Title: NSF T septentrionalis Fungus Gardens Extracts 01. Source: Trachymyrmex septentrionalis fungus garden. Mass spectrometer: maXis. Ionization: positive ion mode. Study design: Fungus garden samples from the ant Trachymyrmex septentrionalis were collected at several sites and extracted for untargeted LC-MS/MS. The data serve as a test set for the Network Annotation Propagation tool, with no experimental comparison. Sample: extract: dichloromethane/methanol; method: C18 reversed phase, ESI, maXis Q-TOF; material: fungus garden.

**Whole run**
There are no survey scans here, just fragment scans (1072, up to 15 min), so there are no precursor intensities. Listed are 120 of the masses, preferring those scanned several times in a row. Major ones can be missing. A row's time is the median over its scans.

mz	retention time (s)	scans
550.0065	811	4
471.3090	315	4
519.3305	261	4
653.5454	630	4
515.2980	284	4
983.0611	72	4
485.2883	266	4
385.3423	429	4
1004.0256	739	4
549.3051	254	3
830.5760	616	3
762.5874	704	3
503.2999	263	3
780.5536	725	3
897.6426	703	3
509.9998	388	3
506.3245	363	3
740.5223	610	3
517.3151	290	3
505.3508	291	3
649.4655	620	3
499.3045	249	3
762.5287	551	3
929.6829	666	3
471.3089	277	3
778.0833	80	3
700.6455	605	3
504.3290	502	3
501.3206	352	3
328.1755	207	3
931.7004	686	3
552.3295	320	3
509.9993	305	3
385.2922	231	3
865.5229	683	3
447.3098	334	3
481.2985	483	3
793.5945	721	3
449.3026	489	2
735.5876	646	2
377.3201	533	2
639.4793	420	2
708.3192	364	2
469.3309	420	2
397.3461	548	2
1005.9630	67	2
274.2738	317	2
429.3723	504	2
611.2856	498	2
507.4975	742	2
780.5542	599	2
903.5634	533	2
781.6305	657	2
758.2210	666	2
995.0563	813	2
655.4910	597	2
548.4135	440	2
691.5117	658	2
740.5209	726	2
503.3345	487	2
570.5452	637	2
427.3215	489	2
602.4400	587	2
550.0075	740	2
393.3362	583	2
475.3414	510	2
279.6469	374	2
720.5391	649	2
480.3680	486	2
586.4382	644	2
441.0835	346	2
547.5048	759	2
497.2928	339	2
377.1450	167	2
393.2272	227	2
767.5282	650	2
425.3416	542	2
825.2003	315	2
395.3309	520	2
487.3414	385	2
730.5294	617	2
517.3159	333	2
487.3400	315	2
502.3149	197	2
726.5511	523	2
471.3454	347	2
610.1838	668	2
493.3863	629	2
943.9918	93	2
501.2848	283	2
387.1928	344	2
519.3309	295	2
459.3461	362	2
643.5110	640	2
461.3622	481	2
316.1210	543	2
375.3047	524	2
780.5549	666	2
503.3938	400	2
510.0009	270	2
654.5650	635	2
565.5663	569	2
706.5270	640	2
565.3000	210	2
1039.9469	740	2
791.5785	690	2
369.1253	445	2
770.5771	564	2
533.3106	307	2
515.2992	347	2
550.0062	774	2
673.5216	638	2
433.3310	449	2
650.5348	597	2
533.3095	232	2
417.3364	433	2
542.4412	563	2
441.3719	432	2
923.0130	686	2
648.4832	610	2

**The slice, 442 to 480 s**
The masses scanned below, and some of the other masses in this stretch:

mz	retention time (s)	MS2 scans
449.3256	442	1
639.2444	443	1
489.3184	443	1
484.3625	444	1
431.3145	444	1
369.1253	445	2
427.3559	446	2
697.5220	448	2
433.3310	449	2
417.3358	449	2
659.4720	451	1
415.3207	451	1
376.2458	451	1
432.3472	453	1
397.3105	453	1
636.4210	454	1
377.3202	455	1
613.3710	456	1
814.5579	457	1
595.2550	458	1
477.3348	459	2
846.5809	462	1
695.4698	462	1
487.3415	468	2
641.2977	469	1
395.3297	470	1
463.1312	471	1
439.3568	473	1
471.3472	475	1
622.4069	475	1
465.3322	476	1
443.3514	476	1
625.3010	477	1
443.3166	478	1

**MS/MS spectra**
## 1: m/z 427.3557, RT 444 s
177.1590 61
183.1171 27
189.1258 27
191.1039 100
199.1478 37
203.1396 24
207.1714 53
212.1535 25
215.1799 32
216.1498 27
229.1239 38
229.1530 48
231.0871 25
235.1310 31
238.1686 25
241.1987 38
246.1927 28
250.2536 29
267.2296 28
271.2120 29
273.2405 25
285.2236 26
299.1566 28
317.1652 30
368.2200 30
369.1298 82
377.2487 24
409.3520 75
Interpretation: The ion is C29H47O2+. This scan alone may not settle the call. Much of the strong signal is not assigned to this ion.

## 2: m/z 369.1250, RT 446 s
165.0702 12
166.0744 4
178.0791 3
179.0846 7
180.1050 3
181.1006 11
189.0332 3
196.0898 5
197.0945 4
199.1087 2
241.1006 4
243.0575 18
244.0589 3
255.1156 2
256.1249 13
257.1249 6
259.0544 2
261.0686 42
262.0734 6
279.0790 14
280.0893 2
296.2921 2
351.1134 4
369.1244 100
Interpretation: The ion is C21H22O4P+. (p = 1.00).
Peak assignments:
- 369.1244: C21H22O4P+ (precursor)
- 351.1134: C21H20O3P+ loss of H2O
- 256.1249: C20H16+•
- 255.1156: C20H15+
- 241.1006: C19H13+
- 181.1006: C14H13+ loss of C7H9O4P
- 179.0846: C14H11+ loss of C7H11O4P
- 165.0702: C13H9+

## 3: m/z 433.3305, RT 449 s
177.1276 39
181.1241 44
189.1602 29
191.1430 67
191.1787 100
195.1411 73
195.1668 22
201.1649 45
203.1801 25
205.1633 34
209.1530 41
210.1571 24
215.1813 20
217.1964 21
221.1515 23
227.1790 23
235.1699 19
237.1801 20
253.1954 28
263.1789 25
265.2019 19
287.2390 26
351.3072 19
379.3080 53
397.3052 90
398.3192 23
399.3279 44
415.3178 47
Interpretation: The ion is C27H45O4+.

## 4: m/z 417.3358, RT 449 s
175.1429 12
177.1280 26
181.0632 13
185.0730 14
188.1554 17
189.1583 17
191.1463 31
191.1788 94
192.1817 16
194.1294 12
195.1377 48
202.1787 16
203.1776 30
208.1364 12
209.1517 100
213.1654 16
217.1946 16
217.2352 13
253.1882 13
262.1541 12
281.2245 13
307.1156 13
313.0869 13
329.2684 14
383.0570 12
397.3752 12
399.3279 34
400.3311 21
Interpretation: C27H45O3+; most likely C27H44O3 as [M+H]+. No structure assigned.

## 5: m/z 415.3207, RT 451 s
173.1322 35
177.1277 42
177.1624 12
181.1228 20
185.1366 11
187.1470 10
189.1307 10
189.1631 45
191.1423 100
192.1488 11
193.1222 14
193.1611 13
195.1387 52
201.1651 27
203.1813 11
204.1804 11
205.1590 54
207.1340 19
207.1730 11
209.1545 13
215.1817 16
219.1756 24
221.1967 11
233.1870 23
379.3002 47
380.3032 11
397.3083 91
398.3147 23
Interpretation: The ion is C27H43O3+. This scan alone may not settle the call. (p = 0.97).
Peak assignments:
- 397.3083: C27H41O2+ loss of H2O
- 379.3002: C27H39O+ loss of 2 H2O
- 205.1590: C14H21O+
- 195.1387: C12H19O2+
- 193.1222: C12H17O2+
- 191.1423: C13H19O+
- 189.1631: C14H21+
- 187.1470: C14H19+
- 181.1228: C11H17O2+
- 177.1277: C12H17O+
- 173.1322: C13H17+

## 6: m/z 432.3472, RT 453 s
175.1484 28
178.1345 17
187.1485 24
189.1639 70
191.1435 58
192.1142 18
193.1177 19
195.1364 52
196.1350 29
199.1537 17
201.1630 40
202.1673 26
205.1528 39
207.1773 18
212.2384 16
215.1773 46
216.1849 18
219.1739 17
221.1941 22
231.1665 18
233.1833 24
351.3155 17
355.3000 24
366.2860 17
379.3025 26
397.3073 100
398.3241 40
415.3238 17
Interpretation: The ion is C27H46NO3+.

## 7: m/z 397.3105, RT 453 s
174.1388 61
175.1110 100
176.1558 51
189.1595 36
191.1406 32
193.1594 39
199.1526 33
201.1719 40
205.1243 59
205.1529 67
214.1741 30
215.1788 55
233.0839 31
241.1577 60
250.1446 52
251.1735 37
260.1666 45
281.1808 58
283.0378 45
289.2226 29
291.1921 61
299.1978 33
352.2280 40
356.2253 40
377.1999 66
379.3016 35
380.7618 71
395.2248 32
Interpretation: Tentative composition C27H41O2+. Much of the strong signal is not assigned to this ion.

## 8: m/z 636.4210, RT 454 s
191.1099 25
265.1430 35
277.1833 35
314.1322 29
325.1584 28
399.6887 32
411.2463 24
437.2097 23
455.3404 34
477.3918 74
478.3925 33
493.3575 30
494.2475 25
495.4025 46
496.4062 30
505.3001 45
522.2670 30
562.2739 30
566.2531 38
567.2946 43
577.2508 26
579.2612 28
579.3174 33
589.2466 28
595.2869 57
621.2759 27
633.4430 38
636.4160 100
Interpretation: Tentative composition C32H63NO9P+. This scan alone may not settle the call.

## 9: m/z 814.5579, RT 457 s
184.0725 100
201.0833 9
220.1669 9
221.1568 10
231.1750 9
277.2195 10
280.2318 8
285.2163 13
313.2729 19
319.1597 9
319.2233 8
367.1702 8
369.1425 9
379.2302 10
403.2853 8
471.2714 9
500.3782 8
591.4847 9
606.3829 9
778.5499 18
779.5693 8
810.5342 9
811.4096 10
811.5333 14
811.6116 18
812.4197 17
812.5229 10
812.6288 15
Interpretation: Tentative composition C44H81NO10P+. (p = 0.83).
Peak assignments:
- 471.2714: C21H44O9P+
- 403.2853: C25H39O4+
- 367.1702: C26H23O2+
- 313.2729: C19H37O3+
- 231.1750: C16H23O+
- 184.0725: C5H15NO4P+

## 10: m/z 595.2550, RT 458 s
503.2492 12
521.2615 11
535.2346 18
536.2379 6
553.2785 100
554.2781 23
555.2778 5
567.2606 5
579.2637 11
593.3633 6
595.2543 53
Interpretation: Tentative composition C34H35N4O6+. This scan alone may not settle the call. Much of the strong signal is not assigned to this ion.

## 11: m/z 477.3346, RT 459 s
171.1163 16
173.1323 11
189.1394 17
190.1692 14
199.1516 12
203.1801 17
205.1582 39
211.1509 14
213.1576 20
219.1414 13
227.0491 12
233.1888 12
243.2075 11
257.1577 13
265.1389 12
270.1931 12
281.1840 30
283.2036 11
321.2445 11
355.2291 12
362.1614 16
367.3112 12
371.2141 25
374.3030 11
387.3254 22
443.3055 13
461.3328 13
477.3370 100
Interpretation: Unassigned.

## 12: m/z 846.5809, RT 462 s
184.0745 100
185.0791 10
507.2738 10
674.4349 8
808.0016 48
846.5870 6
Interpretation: Tentative composition C45H85NO11P+. This scan alone may not settle the call. (p = 0.72)

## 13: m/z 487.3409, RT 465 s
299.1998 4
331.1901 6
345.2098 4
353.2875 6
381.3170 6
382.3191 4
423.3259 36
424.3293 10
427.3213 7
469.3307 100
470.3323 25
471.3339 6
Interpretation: C30H47O5+; most likely C30H46O5 as [M+H]+. No structure assigned. (p = 0.95).
Peak assignments:
- 469.3307: C30H45O4+ loss of H2O
- 427.3213: C28H43O3+ loss of C2H4O2
- 423.3259: C29H43O2+ loss of CH2O2 + H2O
- 331.1901: C20H27O4+ loss of C10H20O
- 299.1998: C20H27O2+ loss of C10H20O3

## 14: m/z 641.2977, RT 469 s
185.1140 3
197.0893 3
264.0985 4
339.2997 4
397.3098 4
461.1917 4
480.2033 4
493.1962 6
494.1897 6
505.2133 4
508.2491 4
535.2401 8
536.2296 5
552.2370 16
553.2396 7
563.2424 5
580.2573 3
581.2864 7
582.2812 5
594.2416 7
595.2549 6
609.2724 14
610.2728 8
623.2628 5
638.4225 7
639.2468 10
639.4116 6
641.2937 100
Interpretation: Neutral losses: CH4O to 609.2724, C2H6O to 595.2549.

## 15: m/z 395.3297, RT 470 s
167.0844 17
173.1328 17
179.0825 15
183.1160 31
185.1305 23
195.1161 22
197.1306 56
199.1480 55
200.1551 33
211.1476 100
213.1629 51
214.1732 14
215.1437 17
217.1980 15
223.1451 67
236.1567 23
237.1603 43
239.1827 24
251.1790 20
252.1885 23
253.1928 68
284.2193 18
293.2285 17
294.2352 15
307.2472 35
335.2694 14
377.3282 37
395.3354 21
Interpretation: Tentative composition C28H43O+. This scan alone may not settle the call.

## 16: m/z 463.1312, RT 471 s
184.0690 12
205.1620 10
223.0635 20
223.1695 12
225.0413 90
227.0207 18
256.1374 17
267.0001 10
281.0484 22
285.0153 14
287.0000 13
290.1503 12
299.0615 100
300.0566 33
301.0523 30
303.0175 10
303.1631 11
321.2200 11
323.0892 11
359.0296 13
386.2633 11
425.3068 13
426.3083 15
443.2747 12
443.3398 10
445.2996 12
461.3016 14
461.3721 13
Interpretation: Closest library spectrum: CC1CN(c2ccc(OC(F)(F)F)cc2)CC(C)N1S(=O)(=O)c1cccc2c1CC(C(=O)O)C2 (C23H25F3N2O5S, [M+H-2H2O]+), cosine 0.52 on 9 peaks; too weak to name it.

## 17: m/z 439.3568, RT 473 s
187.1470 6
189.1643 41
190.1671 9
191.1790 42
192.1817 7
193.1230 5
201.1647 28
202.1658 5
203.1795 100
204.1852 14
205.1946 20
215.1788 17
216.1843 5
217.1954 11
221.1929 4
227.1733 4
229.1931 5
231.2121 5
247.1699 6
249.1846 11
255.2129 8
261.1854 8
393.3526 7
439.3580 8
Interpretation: The ion is C30H47O2+. (p = 1.00).
Peak assignments:
- 439.3580: C30H47O2+ (precursor)
- 393.3526: C29H45+ loss of CH2O2
- 261.1854: C17H25O2+ loss of C13H22
- 249.1846: C16H25O2+ loss of C14H22
- 247.1699: C16H23O2+ loss of C14H24
- 217.1954: C16H25+
- 215.1788: C16H23+
- 205.1946: C15H25+
- 203.1795: C15H23+
- 193.1230: C12H17O2+
- 191.1790: C14H23+
- 189.1643: C14H21+
- 187.1470: C14H19+

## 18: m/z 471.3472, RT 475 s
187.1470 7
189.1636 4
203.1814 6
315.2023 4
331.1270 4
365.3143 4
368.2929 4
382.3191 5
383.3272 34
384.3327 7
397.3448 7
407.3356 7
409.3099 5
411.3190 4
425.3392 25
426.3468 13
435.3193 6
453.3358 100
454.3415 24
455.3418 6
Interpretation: C30H47O4+; most likely C30H46O4 as [M+H]+. No structure assigned. (p = 0.79).
Chance of each structure for C30H46O4 [M+H]+:
- CC1(C)CCC2(C)CCC3(C)C(=CC4OC(=O)CC5(C)C(C(C)(C)C(=O)O)CCC3(C)C45)C2C1: 0.09
- enoxolone, CC1(C(=O)O)CCC2(C)CCC3(C)C(=CC(=O)C4C5(C)CCC(O)C(C)(C)C5CCC43C)C2C1: 0.04
- not listed: 0.87
Peak assignments:
- 453.3358: C30H45O3+ loss of H2O
- 426.3468: C29H46O2+•
- 425.3392: C29H45O2+ loss of CH2O2
- 409.3099: C28H41O2+ loss of C2H6O2
- 397.3448: C28H45O+ loss of C2H2O3
- 189.1636: C14H21+
- 187.1470: C14H19+

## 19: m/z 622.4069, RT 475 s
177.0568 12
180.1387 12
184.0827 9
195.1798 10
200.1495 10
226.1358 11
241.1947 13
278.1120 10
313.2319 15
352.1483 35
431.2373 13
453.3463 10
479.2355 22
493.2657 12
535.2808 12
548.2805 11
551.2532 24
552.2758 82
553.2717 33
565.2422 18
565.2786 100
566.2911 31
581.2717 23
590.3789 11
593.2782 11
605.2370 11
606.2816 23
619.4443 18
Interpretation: Neutral losses: CH4O to 590.3789.

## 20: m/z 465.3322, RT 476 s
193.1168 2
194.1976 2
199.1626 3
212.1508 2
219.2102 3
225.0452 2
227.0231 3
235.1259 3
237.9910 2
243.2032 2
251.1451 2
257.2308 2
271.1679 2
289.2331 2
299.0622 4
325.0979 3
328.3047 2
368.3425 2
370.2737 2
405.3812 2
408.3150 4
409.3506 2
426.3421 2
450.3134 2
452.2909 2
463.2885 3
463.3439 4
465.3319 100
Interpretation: The ion is C29H46NaO3+. Another ion of the same compound would help confirm this.

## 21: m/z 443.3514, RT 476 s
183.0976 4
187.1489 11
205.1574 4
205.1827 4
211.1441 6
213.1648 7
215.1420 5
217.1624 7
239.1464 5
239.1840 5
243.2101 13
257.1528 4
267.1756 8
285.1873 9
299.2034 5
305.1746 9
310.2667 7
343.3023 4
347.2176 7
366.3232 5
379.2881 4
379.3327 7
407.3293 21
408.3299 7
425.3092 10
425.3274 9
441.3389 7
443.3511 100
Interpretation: The ion is C29H47O3+.

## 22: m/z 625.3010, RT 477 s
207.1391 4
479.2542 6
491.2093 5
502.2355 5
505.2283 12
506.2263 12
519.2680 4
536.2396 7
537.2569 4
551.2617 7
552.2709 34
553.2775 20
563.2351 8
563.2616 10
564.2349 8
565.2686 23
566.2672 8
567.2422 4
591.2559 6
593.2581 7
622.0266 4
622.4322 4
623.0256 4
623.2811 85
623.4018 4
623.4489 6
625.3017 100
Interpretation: Tentative composition C36H41N4O6+. This scan alone may not settle the call.

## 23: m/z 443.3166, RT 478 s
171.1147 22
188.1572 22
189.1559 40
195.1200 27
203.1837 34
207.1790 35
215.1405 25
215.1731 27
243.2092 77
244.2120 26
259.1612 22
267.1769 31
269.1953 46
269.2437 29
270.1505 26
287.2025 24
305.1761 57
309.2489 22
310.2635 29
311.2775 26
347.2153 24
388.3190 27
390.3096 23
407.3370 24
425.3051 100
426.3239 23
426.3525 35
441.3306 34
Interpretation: Tentative composition C28H43O4+. This scan alone may not settle the call.

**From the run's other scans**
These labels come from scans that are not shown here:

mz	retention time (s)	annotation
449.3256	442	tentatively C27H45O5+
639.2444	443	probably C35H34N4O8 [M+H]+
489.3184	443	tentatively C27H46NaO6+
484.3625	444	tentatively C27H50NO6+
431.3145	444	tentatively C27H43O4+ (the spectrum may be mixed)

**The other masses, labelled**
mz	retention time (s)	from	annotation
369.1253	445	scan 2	C21H22O4P+
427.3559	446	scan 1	probably C29H47O2+ (the spectrum may be mixed)
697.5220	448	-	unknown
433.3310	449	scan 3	probably C27H45O4+
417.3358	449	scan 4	probably C27H44O3 [M+H]+
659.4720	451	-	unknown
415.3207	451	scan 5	probably C27H43O3+
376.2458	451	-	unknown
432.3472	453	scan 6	probably C27H46NO3+
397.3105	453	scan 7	tentatively C27H41O2+ (the spectrum may be mixed)
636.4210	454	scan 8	tentatively C32H63NO9P+
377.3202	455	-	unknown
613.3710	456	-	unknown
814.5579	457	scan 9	tentatively C44H81NO10P+
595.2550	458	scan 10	tentatively C34H35N4O6+ (the spectrum may be mixed)
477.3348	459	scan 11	unknown
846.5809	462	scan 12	tentatively C45H85NO11P+
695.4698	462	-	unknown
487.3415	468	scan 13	probably C30H46O5 [M+H]+
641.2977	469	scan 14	unknown
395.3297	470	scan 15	tentatively C28H43O+
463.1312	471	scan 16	unknown
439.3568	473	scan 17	C30H47O2+
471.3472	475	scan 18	probably C30H46O4 [M+H]+
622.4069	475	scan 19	unknown
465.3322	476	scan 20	probably C29H46NaO3+
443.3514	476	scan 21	probably C29H47O3+
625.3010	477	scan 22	tentatively C36H41N4O6+
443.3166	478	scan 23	tentatively C28H43O4+